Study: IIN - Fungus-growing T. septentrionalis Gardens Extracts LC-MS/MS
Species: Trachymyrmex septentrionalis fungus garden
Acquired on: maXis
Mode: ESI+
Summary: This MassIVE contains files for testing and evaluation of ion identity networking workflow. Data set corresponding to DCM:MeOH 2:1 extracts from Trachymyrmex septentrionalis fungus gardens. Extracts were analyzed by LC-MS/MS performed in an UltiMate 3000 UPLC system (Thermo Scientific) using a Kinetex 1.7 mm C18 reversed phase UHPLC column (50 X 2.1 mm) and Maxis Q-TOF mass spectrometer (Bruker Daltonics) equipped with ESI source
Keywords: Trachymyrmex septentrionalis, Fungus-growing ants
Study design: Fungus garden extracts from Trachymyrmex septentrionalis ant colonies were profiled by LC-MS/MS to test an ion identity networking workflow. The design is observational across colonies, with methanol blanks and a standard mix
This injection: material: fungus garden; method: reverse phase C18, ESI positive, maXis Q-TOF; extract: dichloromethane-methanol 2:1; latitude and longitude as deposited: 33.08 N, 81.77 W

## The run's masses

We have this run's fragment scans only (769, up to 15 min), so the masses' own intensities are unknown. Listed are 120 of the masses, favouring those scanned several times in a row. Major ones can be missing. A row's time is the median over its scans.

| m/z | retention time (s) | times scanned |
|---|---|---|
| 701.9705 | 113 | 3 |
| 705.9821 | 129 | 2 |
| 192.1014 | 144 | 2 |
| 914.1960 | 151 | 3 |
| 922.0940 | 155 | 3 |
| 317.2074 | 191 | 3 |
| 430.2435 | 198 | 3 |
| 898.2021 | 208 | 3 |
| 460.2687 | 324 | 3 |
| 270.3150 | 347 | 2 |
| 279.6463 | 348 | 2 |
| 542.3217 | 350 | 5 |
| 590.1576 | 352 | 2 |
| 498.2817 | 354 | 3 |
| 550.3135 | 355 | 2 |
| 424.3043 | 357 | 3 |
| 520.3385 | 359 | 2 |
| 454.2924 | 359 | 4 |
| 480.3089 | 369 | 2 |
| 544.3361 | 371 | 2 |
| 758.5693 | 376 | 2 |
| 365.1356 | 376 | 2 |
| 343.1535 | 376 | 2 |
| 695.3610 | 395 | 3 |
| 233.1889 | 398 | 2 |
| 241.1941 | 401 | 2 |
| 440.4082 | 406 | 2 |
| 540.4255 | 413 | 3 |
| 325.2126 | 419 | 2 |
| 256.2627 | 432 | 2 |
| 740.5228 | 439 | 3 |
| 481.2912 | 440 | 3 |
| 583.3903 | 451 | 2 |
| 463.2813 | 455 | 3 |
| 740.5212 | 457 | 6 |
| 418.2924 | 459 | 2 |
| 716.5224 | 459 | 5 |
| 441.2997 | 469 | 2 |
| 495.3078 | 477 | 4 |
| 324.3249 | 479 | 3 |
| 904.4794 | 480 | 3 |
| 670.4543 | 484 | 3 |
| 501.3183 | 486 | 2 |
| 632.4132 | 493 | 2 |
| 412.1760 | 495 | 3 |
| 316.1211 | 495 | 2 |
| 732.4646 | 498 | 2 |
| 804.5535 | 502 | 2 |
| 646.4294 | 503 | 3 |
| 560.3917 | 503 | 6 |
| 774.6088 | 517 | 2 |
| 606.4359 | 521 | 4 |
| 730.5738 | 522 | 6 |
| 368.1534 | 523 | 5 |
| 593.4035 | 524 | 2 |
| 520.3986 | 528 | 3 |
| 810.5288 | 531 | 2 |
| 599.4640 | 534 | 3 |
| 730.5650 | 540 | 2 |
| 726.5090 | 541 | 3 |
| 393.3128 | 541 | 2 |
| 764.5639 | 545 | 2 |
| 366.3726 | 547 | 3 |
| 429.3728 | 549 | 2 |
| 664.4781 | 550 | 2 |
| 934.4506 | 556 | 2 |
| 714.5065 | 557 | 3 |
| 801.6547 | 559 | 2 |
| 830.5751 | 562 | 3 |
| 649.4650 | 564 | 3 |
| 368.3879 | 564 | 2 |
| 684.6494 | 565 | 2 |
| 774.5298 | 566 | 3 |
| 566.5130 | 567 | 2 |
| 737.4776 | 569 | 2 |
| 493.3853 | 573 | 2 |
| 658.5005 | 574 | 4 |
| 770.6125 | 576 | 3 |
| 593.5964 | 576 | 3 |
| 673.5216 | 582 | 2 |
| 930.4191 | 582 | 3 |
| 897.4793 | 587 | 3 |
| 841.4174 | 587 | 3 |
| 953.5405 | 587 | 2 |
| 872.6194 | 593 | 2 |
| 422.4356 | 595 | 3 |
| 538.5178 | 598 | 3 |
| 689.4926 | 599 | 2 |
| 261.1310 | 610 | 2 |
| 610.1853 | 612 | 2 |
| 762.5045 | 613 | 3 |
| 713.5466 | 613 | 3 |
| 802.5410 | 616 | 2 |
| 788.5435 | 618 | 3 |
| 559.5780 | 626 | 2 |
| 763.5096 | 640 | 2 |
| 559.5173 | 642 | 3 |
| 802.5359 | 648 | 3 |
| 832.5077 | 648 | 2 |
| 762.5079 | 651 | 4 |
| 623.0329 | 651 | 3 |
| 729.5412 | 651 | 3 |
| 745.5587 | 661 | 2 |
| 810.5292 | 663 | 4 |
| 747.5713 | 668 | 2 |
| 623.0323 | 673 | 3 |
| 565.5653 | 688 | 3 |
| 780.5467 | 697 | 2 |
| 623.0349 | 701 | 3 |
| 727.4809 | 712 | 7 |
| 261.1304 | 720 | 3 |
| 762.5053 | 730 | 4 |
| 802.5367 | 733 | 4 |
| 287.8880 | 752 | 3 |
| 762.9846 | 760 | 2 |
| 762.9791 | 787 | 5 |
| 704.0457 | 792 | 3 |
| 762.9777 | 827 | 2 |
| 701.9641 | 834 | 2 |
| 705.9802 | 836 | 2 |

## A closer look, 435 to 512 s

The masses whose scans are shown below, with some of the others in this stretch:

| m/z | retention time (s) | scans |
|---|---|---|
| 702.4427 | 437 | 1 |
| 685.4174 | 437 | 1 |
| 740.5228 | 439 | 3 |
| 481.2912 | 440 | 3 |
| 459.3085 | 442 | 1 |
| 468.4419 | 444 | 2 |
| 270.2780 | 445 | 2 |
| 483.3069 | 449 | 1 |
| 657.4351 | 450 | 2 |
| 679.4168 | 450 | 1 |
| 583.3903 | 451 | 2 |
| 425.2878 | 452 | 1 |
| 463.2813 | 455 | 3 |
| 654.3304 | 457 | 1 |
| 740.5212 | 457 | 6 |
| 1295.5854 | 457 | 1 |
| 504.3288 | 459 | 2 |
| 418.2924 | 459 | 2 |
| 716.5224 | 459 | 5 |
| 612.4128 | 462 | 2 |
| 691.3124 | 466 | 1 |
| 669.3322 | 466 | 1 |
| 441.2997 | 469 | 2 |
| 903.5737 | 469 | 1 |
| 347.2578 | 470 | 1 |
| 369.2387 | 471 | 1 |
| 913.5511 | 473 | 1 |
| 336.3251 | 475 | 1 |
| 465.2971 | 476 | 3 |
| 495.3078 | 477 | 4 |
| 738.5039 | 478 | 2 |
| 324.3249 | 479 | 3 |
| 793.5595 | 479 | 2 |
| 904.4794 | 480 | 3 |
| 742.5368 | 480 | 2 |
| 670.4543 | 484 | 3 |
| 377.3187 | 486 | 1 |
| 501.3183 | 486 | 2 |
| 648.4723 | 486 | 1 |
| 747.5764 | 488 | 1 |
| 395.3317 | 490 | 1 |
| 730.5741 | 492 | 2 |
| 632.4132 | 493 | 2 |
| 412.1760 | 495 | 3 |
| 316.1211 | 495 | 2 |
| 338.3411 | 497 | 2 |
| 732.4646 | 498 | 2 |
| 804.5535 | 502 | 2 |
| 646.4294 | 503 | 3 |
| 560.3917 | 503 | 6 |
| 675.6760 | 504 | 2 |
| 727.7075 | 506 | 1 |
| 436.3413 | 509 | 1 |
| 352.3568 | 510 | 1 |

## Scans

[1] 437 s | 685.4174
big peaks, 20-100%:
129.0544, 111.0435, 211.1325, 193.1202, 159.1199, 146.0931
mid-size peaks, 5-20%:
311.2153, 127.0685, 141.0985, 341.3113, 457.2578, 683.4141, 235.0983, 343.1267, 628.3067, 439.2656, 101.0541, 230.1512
Best ion formula, uncertain: C36H61O12+. This scan alone may not settle the call.
Peak assignments:
  439.2656: C24H39O7+
  235.0983: C13H15O4+
  211.1325: C12H19O3+
  129.0544: C6H9O3+
  111.0435: C6H7O2+

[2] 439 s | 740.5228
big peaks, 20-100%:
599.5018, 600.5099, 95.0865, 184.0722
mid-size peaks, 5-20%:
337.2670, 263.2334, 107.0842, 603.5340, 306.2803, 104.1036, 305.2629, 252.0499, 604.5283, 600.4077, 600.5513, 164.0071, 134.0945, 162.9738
Composition C41H75NO8P+; not identified further. Likely class: Glycerophospholipids.
Peak assignments:
  604.5283: C38H70NO4+
  603.5340: C39H71O4+
  600.5099: C35H71NO4P+
  599.5018: C39H67O4+
  306.2803: C20H36NO+
  184.0722: C5H15NO4P+
  107.0842: C8H11+
  95.0865: C7H11+

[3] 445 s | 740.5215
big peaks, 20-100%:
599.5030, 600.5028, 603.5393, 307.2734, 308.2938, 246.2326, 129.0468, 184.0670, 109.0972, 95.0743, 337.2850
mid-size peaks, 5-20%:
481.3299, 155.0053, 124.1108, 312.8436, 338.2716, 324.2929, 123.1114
Fragments are those of a phosphatidylethanolamine. Mass fits PE 36:4, C41H74NO8P, as [M+H]+.
Peak assignments:
  603.5393: C39H71O4+
  599.5030: C39H67O4+
  481.3299: C24H50O7P+
  337.2850: C18H42O3P+
  308.2938: C20H38NO+
  124.1108: C8H14N+

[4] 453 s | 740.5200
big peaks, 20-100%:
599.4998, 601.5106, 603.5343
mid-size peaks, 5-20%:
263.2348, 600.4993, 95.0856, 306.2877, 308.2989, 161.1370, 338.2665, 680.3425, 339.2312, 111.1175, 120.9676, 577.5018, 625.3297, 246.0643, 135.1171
Best ion formula, uncertain: C41H75NO8P+. Likely class: Glycerophospholipids.
Peak assignments:
  603.5343: C39H71O4+
  600.4993: C38H66NO4+
  599.4998: C39H67O4+
  338.2665: C20H36NO3+
  263.2348: C18H31O+
  135.1171: C10H15+
  120.9676: C2H2O4P+
  111.1175: C8H15+
  95.0856: C7H11+

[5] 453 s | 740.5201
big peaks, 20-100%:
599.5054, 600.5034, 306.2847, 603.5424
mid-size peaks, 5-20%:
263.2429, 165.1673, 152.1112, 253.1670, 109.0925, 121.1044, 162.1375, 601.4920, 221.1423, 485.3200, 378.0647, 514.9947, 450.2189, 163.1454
Lipid: PE 36:4 (C41H74NO8P, [M+H]+).
Peak assignments:
  601.4920: C35H70O5P+
  599.5054: C39H67O4+
  485.3200: C23H50O8P+

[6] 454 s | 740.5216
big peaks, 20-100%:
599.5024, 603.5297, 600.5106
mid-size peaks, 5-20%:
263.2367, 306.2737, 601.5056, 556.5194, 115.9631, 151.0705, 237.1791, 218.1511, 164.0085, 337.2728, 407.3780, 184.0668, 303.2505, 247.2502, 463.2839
[M+H]+ of PE 36:4, C41H74NO8P (rule-based lipid annotation).
Peak assignments:
  600.5106: C35H71NO4P+
  599.5024: C39H67O4+
  463.2839: C23H44O7P+
  337.2728: C21H37O3+
  303.2505: C17H35O4+
  263.2367: C18H31O+

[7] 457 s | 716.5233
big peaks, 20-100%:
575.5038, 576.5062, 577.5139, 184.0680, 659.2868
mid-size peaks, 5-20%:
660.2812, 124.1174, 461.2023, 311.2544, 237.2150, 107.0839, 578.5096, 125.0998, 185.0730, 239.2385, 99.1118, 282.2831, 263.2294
Composition C39H75NO8P+; not identified further. Likely class: Glycerophospholipids.
Peak assignments:
  576.5062: C33H71NO4P+
  575.5038: C37H67O4+
  239.2385: C16H31O+

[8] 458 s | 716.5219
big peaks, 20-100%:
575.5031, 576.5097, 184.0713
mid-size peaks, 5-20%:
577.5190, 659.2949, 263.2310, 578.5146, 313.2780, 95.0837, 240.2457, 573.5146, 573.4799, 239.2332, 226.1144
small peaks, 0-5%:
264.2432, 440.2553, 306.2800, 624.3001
Composition C39H75NO8P+; not identified further. Likely class: Glycerophospholipids.
Peak assignments:
  578.5146: C36H68NO4+
  577.5190: C37H69O4+
  576.5097: C33H71NO4P+
  575.5031: C37H67O4+
  306.2800: C20H36NO+

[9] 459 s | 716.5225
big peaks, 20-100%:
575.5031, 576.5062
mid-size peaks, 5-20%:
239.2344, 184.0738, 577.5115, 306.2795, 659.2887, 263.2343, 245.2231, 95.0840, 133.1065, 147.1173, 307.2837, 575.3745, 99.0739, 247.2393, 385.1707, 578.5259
Composition C39H75NO8P+; not identified further. Likely class: Glycerophospholipids.
Peak assignments:
  575.5031: C37H67O4+
  575.3745: C30H56O8P+
  306.2795: C20H36NO+
  184.0738: C5H15NO4P+
  147.1173: C11H15+

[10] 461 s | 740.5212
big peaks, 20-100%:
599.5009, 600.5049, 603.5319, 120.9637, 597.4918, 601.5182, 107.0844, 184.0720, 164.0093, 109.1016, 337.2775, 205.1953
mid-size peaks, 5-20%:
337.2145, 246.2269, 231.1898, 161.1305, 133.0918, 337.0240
Composition C41H75NO8P+; not identified further. Likely class: Glycerophospholipids.
Peak assignments:
  603.5319: C39H71O4+
  601.5182: C39H69O4+
  599.5009: C39H67O4+
  597.4918: C39H65O4+
  205.1953: C15H25+
  184.0720: C5H15NO4P+
  164.0093: C4H7NO4P+
  109.1016: C8H13+
  107.0844: C8H11+

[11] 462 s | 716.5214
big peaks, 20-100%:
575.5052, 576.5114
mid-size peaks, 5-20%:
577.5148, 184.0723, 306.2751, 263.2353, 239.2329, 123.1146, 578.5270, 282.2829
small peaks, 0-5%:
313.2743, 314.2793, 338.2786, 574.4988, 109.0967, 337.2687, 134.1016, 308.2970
Composition C39H75NO8P+; not identified further. Likely class: Glycerophospholipids.
Peak assignments:
  575.5052: C37H67O4+
  313.2743: C19H37O3+
  263.2353: C18H31O+
  184.0723: C5H15NO4P+

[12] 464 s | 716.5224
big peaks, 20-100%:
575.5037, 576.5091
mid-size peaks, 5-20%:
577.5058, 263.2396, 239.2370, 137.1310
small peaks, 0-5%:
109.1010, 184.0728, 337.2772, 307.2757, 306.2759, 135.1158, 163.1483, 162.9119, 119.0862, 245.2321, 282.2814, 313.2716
Fragments are those of a phosphatidylethanolamine. Mass fits PE 34:2, C39H74NO8P, as [M+H]+. Sum composition; the individual chains are not resolved.
Peak assignments:
  575.5037: C37H67O4+
  239.2370: C16H31O+
  109.1010: C8H13+

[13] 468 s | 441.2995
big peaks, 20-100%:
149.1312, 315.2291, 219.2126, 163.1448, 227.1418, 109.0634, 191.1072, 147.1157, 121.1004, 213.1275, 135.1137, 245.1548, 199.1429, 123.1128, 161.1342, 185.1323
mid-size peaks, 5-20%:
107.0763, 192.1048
Likely formula C28H40O4 ([M+H]+, ion C28H41O4+).
Chance of each structure for C28H40O4 [M+H]+:
  Jiangxienone, CC(C)C(C)C=CC(C)C1CCC2C(=CC(=O)OC3(C)CCC=CC3=O)C(=O)CCC21C 0.33
  something else 0.67
Peak assignments:
  315.2291: C21H31O2+
  245.1548: C16H21O2+
  227.1418: C16H19O+
  213.1275: C15H17O+
  191.1072: C12H15O2+
  185.1323: C14H17+
  149.1312: C11H17+
  147.1157: C11H15+
  121.1004: C9H13+
  109.0634: C7H9O+

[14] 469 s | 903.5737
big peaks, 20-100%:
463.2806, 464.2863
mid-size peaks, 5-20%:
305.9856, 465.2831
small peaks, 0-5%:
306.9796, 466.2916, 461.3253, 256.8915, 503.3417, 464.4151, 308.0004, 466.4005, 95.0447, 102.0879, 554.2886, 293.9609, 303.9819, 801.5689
Comes out with scan 13, and together they fit one molecule, C28H40O4, as [M+H]+ there and [2M+Na]+ here. Tentatively Jiangxienone, CC(C)C(C)C=CC(C)C1CCC2C(=CC(=O)OC3(C)CCC=CC3=O)C(=O)CCC21C (C28H40O4, [2M+Na]+). This ion alone may not settle the call.

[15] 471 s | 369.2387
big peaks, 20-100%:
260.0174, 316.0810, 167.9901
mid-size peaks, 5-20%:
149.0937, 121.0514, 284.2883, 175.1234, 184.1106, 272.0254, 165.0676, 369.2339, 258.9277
Composition C22H34NaO3+; not identified further. This ion alone may not settle the call. Some main peaks are unassigned, so the spectrum may be mixed.

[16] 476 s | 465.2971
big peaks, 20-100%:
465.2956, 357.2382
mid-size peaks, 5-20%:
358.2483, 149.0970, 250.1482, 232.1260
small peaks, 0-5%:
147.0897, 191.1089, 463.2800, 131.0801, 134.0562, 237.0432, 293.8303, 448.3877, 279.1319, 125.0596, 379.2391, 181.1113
Low-mass fragments fit 149.0970 C10H13O+, 131.0801 C5H11N2O2+.

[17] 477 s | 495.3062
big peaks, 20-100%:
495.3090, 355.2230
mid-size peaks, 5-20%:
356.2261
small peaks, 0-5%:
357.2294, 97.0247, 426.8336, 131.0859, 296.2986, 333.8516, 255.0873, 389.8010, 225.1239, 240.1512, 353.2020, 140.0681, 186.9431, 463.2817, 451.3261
Likely formula C29H44O5 ([M+Na]+, ion C29H44NaO5+). This scan alone may not settle the call.
Peak assignments:
  495.3090: C29H44NaO5+ precursor
  463.2817: C28H40NaO4+ (CH4O lost)
  355.2230: C21H32NaO3+
  225.1239: C14H18NaO+
  131.0859: C10H11+
  97.0247: C3H6NaO2+

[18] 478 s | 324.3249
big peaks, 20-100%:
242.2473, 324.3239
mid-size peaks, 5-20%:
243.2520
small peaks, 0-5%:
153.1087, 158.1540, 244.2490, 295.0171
Likely formula C21H41NO ([M+H]+, ion C21H42NO+).
Chance of each structure for C21H41NO [M+H]+:
  CCCCCCCCCCCCCCC(=O)NC1CCCCC1 (in silico) 0.10
  something else 0.90
Peak assignments:
  324.3239: C21H42NO+ precursor
  242.2473: C15H32NO+ (C6H10 lost)

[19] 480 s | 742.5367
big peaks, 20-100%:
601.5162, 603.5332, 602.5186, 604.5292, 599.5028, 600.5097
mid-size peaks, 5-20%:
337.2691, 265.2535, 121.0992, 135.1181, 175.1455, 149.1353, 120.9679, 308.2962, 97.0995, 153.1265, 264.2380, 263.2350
Composition C41H77NO8P+; not identified further. Likely class: Glycerophospholipids.
Peak assignments:
  604.5292: C38H70NO4+
  603.5332: C39H71O4+
  601.5162: C39H69O4+
  600.5097: C35H71NO4P+
  599.5028: C39H67O4+
  308.2962: C20H38NO+
  265.2535: C18H33O+
  263.2350: C18H31O+
  153.1265: C10H17O+
  135.1181: C10H15+
  120.9679: C2H2O4P+

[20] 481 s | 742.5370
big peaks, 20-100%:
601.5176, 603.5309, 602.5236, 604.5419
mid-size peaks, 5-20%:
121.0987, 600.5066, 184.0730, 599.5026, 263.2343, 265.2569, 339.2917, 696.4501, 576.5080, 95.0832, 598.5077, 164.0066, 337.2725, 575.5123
Composition C41H77NO8P+; not identified further. Likely class: Glycerophospholipids.
Peak assignments:
  602.5236: C35H73NO4P+
  601.5176: C39H69O4+
  600.5066: C35H71NO4P+
  599.5026: C39H67O4+
  576.5080: C33H71NO4P+
  337.2725: C21H37O3+
  184.0730: C5H15NO4P+

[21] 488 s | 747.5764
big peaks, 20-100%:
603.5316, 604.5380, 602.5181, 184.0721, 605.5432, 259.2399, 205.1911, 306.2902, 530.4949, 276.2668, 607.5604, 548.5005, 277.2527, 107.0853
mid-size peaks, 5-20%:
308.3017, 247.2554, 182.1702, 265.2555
Low-mass fragments fit 107.0853 C8H11+.

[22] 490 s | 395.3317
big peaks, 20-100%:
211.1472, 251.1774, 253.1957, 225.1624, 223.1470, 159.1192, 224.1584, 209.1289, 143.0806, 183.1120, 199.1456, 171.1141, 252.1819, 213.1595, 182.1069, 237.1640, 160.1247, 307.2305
Best ion formula, uncertain: C28H43O+. Some main peaks are unassigned, so the spectrum may be mixed.

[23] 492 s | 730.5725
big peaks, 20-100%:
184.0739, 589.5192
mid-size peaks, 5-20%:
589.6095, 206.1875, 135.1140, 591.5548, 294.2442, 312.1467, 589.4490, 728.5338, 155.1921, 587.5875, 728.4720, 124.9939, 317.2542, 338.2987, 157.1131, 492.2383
Best ion formula, uncertain: C41H81NO7P+. Likely class: Glycerophospholipids.
Peak assignments:
  589.5192: C38H69O4+
  294.2442: C18H32NO2+

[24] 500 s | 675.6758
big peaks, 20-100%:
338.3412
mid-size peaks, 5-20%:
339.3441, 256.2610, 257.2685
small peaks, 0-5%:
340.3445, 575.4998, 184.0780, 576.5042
Composition C44H87N2O2+; not identified further.
Peak assignments:
  338.3412: C22H44NO+

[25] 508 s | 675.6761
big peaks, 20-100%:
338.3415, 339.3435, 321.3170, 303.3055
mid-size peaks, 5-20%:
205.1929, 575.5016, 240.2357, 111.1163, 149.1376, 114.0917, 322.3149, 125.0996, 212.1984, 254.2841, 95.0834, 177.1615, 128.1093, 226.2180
Composition C44H87N2O2+; not identified further. This scan alone may not settle the call.
Peak assignments:
  338.3415: C22H44NO+
  321.3170: C22H41O+
  303.3055: C22H39+
  254.2841: C17H36N+
  226.2180: C14H28NO+
  114.0917: C6H12NO+
  111.1163: C8H15+

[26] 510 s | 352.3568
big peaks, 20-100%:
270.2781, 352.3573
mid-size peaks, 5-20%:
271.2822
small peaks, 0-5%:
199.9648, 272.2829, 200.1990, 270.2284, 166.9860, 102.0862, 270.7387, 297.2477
Likely formula C23H45NO ([M+H]+, ion C23H46NO+).
Chance of each structure for C23H45NO [M+H]+:
  N-cyclohexylheptadecanamide, CCCCCCCCCCCCCCCCC(=O)NC1CCCCC1 0.25
  CCCCCCCCCCCCCCCC(=O)N(C)C1CCCCC1 (in silico) 0.04
  something else 0.71
Peak assignments:
  352.3573: C23H46NO+ precursor
  270.2781: C17H36NO+ (C6H10 lost)

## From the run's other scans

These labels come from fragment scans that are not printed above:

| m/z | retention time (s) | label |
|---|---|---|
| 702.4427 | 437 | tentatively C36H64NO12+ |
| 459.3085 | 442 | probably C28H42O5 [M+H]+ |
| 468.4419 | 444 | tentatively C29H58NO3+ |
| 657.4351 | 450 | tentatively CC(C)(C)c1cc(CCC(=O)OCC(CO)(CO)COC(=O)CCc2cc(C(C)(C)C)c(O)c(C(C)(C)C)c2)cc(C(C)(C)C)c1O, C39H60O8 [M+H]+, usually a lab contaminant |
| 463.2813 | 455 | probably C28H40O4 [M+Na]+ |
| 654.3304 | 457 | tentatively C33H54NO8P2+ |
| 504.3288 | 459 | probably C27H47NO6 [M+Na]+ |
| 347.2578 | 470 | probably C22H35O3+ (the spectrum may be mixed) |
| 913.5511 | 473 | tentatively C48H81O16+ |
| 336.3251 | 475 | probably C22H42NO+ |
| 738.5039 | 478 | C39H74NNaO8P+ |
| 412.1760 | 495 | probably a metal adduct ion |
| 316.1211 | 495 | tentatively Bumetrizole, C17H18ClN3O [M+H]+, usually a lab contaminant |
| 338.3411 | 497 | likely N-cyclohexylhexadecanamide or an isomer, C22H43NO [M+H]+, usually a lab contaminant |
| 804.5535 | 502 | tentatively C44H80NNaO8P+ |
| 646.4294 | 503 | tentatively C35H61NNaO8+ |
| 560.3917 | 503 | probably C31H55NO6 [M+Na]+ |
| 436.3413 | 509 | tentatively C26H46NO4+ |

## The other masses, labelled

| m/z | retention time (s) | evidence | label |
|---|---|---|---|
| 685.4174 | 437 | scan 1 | tentatively C36H61O12+ |
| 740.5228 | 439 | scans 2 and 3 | PE 36:4, C41H74NO8P [M+H]+ |
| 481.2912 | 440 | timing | probably [M+Na]+ of the molecule that gives 459.3085 (C28H42O5) |
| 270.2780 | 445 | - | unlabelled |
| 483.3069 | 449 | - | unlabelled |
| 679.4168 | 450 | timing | probably [M+Na]+ of the molecule that gives 657.4351 (C39H60O8), usually a lab contaminant |
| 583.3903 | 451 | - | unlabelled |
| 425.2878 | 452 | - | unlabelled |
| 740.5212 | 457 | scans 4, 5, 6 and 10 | PE 36:4, C41H74NO8P [M+H]+ |
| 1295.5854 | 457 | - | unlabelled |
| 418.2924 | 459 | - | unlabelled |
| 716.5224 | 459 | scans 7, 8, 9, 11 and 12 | PE 34:2, C39H74NO8P [M+H]+ |
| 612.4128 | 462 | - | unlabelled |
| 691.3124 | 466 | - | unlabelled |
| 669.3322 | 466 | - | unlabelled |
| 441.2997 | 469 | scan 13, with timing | probably [M+H]+ of the molecule that gives 903.5737 (tentatively Jiangxienone) |
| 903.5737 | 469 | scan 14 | tentatively Jiangxienone, C28H40O4 [2M+Na]+ |
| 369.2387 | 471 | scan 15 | probably C22H34NaO3+ (the spectrum may be mixed) |
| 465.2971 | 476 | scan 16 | unlabelled |
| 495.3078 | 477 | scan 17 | probably C29H44O5 [M+Na]+ |
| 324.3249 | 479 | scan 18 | probably C21H41NO [M+H]+ |
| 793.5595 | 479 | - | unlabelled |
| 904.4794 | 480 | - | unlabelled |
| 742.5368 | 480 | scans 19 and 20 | C41H77NO8P+ |
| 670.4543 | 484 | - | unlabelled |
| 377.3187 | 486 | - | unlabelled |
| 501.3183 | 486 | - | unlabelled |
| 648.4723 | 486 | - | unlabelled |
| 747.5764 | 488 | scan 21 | unlabelled |
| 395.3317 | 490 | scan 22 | tentatively C28H43O+ (the spectrum may be mixed) |
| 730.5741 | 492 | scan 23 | tentatively C41H81NO7P+ |
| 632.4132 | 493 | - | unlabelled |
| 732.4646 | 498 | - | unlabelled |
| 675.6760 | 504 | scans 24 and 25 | C44H87N2O2+ |
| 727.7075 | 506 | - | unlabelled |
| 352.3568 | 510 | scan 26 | probably C23H45NO [M+H]+ |

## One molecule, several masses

- At 442 s, 2 masses probably come from one molecule, C28H42O5: 459.3085 [M+H]+ and 481.2912 [M+Na]+.
- At 450 s, 2 masses probably come from one molecule, tentatively CC(C)(C)c1cc(CCC(=O)OCC(CO)(CO)COC(=O)CCc2cc(C(C)(C)C)c(O)c(C(C)(C)C)c2)cc(C(C)(C)C)c1O (C39H60O8), usually a lab contaminant: 657.4351 [M+H]+ and 679.4168 [M+Na]+.
- At 469 s, 2 masses probably come from one molecule, tentatively Jiangxienone (C28H40O4): 903.5737 [2M+Na]+ and 441.2997 [M+H]+.